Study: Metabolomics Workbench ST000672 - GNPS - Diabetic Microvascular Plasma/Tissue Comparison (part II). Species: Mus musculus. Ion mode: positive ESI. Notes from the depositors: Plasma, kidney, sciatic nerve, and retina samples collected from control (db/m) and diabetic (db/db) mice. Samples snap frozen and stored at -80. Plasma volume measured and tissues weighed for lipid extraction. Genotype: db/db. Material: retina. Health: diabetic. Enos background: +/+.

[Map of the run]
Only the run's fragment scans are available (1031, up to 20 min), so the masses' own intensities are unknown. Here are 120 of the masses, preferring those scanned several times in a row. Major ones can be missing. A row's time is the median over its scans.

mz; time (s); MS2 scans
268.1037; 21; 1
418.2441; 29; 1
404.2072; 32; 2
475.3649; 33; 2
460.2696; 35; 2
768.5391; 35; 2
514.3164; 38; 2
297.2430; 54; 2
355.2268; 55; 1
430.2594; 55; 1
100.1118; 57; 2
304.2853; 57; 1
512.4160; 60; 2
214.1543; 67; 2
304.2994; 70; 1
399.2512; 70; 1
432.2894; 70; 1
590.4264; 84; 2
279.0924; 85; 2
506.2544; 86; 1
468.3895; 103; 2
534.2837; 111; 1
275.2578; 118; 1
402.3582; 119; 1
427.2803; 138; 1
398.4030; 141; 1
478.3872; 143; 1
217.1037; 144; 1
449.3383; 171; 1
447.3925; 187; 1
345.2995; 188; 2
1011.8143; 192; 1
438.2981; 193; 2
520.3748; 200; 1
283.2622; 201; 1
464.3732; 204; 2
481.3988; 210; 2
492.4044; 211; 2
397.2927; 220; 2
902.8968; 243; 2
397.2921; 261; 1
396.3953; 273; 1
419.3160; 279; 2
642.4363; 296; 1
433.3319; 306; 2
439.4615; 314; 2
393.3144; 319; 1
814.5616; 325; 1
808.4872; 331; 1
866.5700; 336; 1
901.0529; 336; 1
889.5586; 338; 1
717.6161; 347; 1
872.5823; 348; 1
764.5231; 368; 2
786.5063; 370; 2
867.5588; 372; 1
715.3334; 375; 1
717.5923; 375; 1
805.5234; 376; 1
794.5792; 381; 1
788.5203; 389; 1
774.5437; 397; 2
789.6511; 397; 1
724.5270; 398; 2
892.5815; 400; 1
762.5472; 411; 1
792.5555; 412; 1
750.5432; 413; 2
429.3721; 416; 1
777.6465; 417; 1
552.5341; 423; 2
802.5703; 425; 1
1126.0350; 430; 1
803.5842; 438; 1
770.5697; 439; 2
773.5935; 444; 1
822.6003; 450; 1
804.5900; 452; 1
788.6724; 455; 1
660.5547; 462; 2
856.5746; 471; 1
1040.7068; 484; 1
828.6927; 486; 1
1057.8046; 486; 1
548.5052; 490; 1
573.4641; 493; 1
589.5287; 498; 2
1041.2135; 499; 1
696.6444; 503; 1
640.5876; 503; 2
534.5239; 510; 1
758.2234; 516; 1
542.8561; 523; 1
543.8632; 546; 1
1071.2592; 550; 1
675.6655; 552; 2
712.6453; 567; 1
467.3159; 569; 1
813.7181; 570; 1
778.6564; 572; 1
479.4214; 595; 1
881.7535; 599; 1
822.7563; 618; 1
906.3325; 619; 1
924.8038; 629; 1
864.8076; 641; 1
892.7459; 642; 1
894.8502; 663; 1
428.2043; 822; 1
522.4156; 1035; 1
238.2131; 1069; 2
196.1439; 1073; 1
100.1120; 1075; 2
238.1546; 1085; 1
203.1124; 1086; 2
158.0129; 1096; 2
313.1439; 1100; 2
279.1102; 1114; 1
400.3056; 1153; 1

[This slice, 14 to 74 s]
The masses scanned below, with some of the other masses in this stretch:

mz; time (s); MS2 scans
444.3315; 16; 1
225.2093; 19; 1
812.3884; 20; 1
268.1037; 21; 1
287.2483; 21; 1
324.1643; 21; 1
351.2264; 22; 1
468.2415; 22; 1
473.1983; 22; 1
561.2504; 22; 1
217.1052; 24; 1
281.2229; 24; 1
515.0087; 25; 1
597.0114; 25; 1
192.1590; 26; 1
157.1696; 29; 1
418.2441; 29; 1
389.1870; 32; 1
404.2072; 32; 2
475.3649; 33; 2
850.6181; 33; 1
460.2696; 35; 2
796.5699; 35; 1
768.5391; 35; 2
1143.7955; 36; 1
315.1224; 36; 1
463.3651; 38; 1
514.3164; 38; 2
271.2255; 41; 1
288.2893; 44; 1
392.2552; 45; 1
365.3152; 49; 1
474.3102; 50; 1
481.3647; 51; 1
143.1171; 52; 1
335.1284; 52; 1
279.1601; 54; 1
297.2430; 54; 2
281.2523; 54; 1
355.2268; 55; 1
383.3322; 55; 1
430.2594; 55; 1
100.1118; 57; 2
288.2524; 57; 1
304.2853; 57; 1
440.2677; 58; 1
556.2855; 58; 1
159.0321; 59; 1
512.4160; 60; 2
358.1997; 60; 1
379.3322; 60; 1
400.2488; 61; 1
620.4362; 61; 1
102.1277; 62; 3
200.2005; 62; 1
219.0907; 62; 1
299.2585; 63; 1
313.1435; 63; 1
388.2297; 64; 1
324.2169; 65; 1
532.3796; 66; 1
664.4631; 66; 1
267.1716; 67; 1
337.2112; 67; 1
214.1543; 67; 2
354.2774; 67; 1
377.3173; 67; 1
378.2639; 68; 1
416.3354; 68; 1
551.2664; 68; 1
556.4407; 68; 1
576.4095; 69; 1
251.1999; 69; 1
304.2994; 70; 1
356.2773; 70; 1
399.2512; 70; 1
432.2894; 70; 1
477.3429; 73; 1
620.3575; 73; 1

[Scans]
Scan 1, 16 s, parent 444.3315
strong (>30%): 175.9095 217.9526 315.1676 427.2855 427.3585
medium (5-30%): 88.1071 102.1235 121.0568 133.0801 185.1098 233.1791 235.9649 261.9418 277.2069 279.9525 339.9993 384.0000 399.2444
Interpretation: Tentative composition C24H46NO6+. This scan alone may not settle the call.

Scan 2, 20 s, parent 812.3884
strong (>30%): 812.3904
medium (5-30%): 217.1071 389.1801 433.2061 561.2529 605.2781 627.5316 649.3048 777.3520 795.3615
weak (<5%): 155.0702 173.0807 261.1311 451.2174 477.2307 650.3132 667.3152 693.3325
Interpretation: C36H62NO19+; most likely C36H58O19 as [M+NH4]+. No structure assigned. Estimated probability 0.89.
Candidates for C36H58O19 [M+NH4]+, with the chance of each:
- O=C(O)CCCCC(=O)OCCOCCOC(=O)CCCCC(=O)OCCOCCOC(=O)CCCCC(=O)OCCOCCOC(=O)CCCCC(=O)O (in silico), p=0.22
- other, p=0.78
Peak assignments:
- m/z 155.0702 C8H11O3+
- m/z 173.0807 C8H13O4+
- m/z 217.1071 C10H17O5+
- m/z 389.1801 C18H29O9+
- m/z 433.2061 C20H33O10+
- m/z 451.2174 C20H35O11+
- m/z 477.2307 C22H37O11+
- m/z 561.2529 C26H41O13+
- m/z 605.2781 C28H45O14+
- m/z 649.3048 C30H49O15+
- m/z 650.3132 C33H48NO12+
- m/z 667.3152 C30H51O16+
- m/z 693.3325 C32H53O16+
- m/z 777.3520 C36H57O18+
- m/z 795.3615 C36H59O19+
- m/z 812.3904 C36H62NO19+ (precursor)

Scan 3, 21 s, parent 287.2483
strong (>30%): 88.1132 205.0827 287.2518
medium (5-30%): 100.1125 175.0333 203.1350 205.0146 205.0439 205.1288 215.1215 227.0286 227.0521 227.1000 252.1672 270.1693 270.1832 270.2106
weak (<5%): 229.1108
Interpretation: Fragments with one fitting formula: 100.1125 C6H14N+, 88.1132 C5H14N+.

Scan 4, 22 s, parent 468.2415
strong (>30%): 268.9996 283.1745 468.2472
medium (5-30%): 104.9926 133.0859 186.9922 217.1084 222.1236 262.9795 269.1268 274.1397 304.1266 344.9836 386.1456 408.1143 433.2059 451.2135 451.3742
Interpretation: Tentative composition C20H38NO11+. This scan alone may not settle the call.

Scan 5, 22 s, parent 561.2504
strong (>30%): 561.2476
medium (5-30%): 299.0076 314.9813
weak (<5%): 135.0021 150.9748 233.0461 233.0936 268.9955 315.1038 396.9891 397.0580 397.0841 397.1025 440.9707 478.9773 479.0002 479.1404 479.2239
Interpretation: Tentative composition C24H42NaO13+. This ion alone may not settle the call.

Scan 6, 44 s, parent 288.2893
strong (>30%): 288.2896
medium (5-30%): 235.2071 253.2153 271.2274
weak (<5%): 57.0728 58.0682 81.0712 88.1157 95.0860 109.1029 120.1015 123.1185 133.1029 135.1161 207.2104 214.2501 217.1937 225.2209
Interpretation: Tentative composition C17H38NO2+.

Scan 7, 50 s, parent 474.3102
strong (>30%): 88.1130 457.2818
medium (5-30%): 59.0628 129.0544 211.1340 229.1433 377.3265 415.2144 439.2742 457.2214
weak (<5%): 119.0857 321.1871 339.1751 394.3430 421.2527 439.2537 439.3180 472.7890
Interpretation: Neutral losses: NH3 to 457.2818. Fragments with one fitting formula: 88.1130 C5H14N+.

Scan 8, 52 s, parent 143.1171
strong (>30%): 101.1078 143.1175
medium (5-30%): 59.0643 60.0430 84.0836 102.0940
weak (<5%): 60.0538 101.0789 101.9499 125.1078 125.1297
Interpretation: Neutral losses: H2O to 125.1078. Fragments with one fitting formula: 125.1078 C7H13N2+, 101.1078 C5H13N2+.

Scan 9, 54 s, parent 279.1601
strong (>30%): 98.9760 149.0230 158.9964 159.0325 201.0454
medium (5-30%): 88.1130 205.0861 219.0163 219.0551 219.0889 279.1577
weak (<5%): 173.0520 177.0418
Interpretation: Likely calcium adduct ion: CaC10H27N2O4+. Estimated probability 0.73.

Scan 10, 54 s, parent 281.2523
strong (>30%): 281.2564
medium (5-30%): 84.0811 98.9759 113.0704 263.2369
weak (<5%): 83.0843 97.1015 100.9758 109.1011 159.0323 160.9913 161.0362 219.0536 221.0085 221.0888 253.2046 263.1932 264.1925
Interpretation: Not annotated.

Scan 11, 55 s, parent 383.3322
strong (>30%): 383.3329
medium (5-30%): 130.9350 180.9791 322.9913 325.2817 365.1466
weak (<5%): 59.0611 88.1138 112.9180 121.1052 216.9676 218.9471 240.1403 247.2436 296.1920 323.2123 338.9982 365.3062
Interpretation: Tentative composition C27H43O+. The call may need more than this one scan.

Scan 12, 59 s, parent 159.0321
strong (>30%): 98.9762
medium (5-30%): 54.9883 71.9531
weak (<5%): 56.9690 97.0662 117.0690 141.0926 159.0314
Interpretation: Likely inorganic or metal-containing ion. Estimated probability 0.80.

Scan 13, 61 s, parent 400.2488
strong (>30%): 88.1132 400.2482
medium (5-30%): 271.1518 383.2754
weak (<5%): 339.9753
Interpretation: Fragments with one fitting formula: 88.1132 C5H14N+. Tentative formulas, best first: C21H38NO4S+ 0.19.

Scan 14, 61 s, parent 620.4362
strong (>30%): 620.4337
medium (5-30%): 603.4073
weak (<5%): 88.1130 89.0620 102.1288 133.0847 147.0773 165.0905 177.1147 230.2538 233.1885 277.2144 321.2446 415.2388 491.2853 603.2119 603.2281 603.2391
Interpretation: Tentative composition C32H62NO10+. Estimated probability 0.56.
Candidates for C32H58O10 [M+NH4]+, with the chance of each:
- CCCCCCCCc1ccc(OCCOCCOCCOCCOCCOCCOCCOCCOCCO)cc1, p=0.34
- other, p=0.66
Peak assignments:
- m/z 165.0905 C10H13O2+
- m/z 233.1885 C16H25O+
- m/z 277.2144 C18H29O2+
- m/z 321.2446 C20H33O3+
- m/z 491.2853 C24H43O10+
- m/z 603.4073 C32H59O10+
- m/z 620.4337 C32H62NO10+ (precursor)

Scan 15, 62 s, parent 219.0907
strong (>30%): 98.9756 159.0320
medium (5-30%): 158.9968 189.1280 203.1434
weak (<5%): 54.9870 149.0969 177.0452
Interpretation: Likely metal adduct ion. Estimated probability 0.71.

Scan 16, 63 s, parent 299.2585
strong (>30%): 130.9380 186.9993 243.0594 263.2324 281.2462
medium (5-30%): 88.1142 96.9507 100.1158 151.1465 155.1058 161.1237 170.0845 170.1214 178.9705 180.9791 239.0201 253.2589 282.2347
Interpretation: Ion formula C18H35O3+; adduct and structure open. This scan alone may not settle the call.

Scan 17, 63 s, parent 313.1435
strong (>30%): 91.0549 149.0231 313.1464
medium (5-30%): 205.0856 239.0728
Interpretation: [M+H]+ of C19H20O4; probably Benzyl butyl phthalate, CCCCOC(=O)c1ccccc1C(=O)OCc1ccccc1 or a near isomer. Estimated probability 0.81. Likely class: Benzene and substituted derivatives.
Candidates for C19H20O4 [M+H]+, with the chance of each:
- Benzyl butyl phthalate, CCCCOC(=O)c1ccccc1C(=O)OCc1ccccc1, p=0.45
- other, p=0.55
Peak assignments:
- m/z 91.0549 C7H7+
- m/z 149.0231 C8H5O3+
- m/z 205.0856 C12H13O3+
- m/z 313.1464 C19H21O4+ (precursor)

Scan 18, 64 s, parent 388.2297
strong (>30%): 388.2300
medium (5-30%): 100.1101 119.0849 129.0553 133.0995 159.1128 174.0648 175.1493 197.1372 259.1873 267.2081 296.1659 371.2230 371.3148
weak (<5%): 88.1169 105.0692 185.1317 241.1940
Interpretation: Neutral losses: C5H7NO3 to 259.1873.

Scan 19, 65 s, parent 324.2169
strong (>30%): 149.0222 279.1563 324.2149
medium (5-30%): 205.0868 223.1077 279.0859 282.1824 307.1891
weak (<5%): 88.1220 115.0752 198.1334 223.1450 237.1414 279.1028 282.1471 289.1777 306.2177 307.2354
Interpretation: Ion formula C18H30NO4+; adduct and structure open. This scan alone may not settle the call.

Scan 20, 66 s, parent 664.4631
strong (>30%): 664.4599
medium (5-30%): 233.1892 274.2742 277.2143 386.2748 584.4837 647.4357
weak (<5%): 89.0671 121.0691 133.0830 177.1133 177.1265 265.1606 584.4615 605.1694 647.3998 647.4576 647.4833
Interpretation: Ion formula C34H66NO11+; adduct and structure open. This scan alone may not settle the call.

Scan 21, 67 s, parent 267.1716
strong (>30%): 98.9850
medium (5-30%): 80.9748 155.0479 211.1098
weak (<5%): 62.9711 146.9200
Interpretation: Neutral losses: C4H8 to 211.1098. Tentative formulas, best first: C12H28O4P+ 0.56; C17H24NaO+ 0.08. The first would be C12H27O4P as [M+H]+. Assuming C12H28O4P+: fragment formulas: 211.1098 C8H20O4P+, 155.0479 C4H12O4P+, 98.9850 H4O4P+, 80.9748 H2O3P+. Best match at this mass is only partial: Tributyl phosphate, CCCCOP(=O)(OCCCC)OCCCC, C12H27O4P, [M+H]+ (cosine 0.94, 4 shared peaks).

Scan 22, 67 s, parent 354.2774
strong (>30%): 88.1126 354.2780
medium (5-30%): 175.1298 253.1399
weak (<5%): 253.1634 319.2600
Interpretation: Fragments with one fitting formula: 88.1126 C5H14N+. Tentative formulas, best first: C24H36NO+ 0.28.

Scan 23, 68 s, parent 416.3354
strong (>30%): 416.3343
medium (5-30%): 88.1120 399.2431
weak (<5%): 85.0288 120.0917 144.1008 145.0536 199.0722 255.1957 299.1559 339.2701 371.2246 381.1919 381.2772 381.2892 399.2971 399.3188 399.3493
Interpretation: Fragments with one fitting formula: 88.1120 C5H14N+, 85.0288 C4H5O2+.

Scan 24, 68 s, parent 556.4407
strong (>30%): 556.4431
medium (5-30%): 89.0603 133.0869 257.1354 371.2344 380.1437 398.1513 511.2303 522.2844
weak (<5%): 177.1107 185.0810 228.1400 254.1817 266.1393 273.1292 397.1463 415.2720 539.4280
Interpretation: Tentative composition C28H62NO9+. This scan alone may not settle the call.

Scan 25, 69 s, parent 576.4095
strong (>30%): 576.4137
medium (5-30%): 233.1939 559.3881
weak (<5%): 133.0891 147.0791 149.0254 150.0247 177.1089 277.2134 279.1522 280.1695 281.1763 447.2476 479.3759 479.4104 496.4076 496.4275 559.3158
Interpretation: C30H58NO9+; most likely C30H54O9 as [M+NH4]+. No structure assigned. This scan alone may not settle the call. Estimated probability 0.91.
Candidates for C30H54O9 [M+NH4]+, with the chance of each:
- Anapoe-X-114, CC(C)(C)CC(C)(C)c1ccc(OCCOCCOCCOCCOCCOCCOCCOCCO)cc1, p=0.40
- CCCCCCCCc1ccc(OCCOCCOCCOCCOCCOCCOCCOCCO)cc1, p=0.26
- other, p=0.34
Peak assignments:
- m/z 280.1695 C19H22NO+
- m/z 281.1763 C16H25O4+
- m/z 479.3759 C29H51O5+
- m/z 559.3881 C30H55O9+
- m/z 576.4137 C30H58NO9+ (precursor)

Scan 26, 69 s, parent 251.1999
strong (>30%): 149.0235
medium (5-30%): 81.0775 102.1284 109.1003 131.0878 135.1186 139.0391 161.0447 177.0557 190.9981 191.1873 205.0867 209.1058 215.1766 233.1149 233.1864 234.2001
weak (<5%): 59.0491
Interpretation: Ion formula C16H27O2+; adduct and structure open. This scan alone may not settle the call. Some main peaks are unassigned, so the spectrum may be mixed.

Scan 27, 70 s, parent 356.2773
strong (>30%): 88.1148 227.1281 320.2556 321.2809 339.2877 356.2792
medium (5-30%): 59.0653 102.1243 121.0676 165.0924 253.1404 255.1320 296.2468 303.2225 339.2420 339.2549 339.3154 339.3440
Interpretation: Tentative composition C20H38NO4+. This scan alone may not settle the call.

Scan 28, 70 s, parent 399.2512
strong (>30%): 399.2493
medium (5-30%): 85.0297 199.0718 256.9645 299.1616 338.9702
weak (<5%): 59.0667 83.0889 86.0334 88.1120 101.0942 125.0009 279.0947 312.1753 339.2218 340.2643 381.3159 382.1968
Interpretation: [M+H]+ of C18H39O7P, probably Tri(butoxyethyl)phosphate, CCCCOCCOP(=O)(OCCOCCCC)OCCOCCCC. Estimated probability 0.82.
Candidates for C18H39O7P [M+H]+, with the chance of each:
- Tri(butoxyethyl)phosphate, CCCCOCCOP(=O)(OCCOCCCC)OCCOCCCC, p=0.82
- other, p=0.18
Peak assignments:
- m/z 85.0297 C4H5O2+
- m/z 125.0009 C2H6O4P+
- m/z 199.0718 C6H16O5P+
- m/z 299.1616 C12H28O6P+ (piece *OP(=O)(OCCOCCCC)OCCOCCCC)
- m/z 399.2493 C18H40O7P+ (precursor)

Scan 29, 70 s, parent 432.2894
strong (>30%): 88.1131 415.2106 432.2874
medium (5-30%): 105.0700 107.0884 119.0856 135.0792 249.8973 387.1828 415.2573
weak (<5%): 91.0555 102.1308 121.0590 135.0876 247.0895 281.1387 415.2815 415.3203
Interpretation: Fragments with one fitting formula: 119.0856 C9H11+, 105.0700 C8H9+, 88.1131 C5H14N+.

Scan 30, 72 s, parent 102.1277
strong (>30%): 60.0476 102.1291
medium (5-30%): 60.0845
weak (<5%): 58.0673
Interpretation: Tentative composition C6H16N+.

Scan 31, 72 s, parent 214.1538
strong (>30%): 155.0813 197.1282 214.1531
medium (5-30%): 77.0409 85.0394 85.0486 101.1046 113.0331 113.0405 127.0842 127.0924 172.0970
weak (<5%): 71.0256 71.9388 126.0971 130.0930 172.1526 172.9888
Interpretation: Neutral losses: NH3 to 197.1282, C3H9N to 155.0813. Tentative formulas, best first: C10H20N3O2+ 0.63. The first would be C10H19N3O2 as [M+H]+. Assuming C10H20N3O2+: peaks explained: 197.1282 C10H17N2O2+, 155.0813 C7H11N2O2+, 85.0394 C3H5N2O+.

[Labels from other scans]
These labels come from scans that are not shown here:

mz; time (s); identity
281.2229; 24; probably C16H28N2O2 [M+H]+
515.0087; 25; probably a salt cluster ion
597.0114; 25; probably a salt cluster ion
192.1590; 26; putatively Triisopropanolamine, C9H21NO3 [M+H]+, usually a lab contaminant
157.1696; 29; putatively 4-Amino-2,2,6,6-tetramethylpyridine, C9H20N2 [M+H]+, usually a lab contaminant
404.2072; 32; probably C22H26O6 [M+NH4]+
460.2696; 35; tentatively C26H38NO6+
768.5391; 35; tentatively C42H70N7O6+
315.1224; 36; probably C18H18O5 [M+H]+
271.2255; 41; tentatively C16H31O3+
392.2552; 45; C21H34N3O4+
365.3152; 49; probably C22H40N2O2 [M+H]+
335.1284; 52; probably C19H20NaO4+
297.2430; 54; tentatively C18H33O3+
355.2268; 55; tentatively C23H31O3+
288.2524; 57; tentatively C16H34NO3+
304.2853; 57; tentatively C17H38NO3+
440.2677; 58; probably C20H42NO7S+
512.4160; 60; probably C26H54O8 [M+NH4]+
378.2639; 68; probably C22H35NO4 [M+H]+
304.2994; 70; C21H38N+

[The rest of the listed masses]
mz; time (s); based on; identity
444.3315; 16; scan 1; tentatively C24H46NO6+
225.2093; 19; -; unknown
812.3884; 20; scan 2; probably C36H58O19 [M+NH4]+
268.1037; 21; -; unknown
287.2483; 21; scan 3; unknown
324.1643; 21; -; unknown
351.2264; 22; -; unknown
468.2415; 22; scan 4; tentatively C20H38NO11+
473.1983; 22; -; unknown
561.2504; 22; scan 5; tentatively C24H42NaO13+
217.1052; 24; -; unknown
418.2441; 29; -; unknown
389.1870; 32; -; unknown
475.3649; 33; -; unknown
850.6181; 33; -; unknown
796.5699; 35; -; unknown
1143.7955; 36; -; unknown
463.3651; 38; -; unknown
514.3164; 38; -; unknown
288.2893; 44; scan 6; tentatively C17H38NO2+
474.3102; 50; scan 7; unknown
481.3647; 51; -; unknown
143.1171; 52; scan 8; unknown
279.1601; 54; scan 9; probably a calcium adduct ion
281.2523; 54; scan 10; unknown
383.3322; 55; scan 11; tentatively C27H43O+
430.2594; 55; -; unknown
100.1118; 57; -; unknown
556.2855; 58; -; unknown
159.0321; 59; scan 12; probably an inorganic or metal-containing ion
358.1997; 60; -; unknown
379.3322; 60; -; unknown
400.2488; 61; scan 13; unknown
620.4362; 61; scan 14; tentatively C32H62NO10+
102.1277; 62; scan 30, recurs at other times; tentatively C6H16N+ (perhaps background, or a peak's tail)
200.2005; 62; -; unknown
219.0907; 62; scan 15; probably a metal adduct ion
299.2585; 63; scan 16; probably C18H35O3+
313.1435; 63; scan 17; likely Benzyl butyl phthalate or an isomer, C19H20O4 [M+H]+, usually a lab contaminant
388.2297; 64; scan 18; unknown
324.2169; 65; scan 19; probably C18H30NO4+
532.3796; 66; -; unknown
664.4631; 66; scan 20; probably C34H66NO11+
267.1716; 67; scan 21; unknown
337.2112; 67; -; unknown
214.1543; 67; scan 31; unknown
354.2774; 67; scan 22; unknown
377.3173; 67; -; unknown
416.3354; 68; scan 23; unknown
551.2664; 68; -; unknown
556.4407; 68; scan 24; tentatively C28H62NO9+
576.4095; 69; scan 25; probably C30H54O9 [M+NH4]+
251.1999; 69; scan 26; probably C16H27O2+ (the spectrum may be mixed)
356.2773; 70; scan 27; tentatively C20H38NO4+
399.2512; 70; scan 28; likely Tri(butoxyethyl)phosphate, C18H39O7P [M+H]+, usually a lab contaminant
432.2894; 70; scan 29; unknown
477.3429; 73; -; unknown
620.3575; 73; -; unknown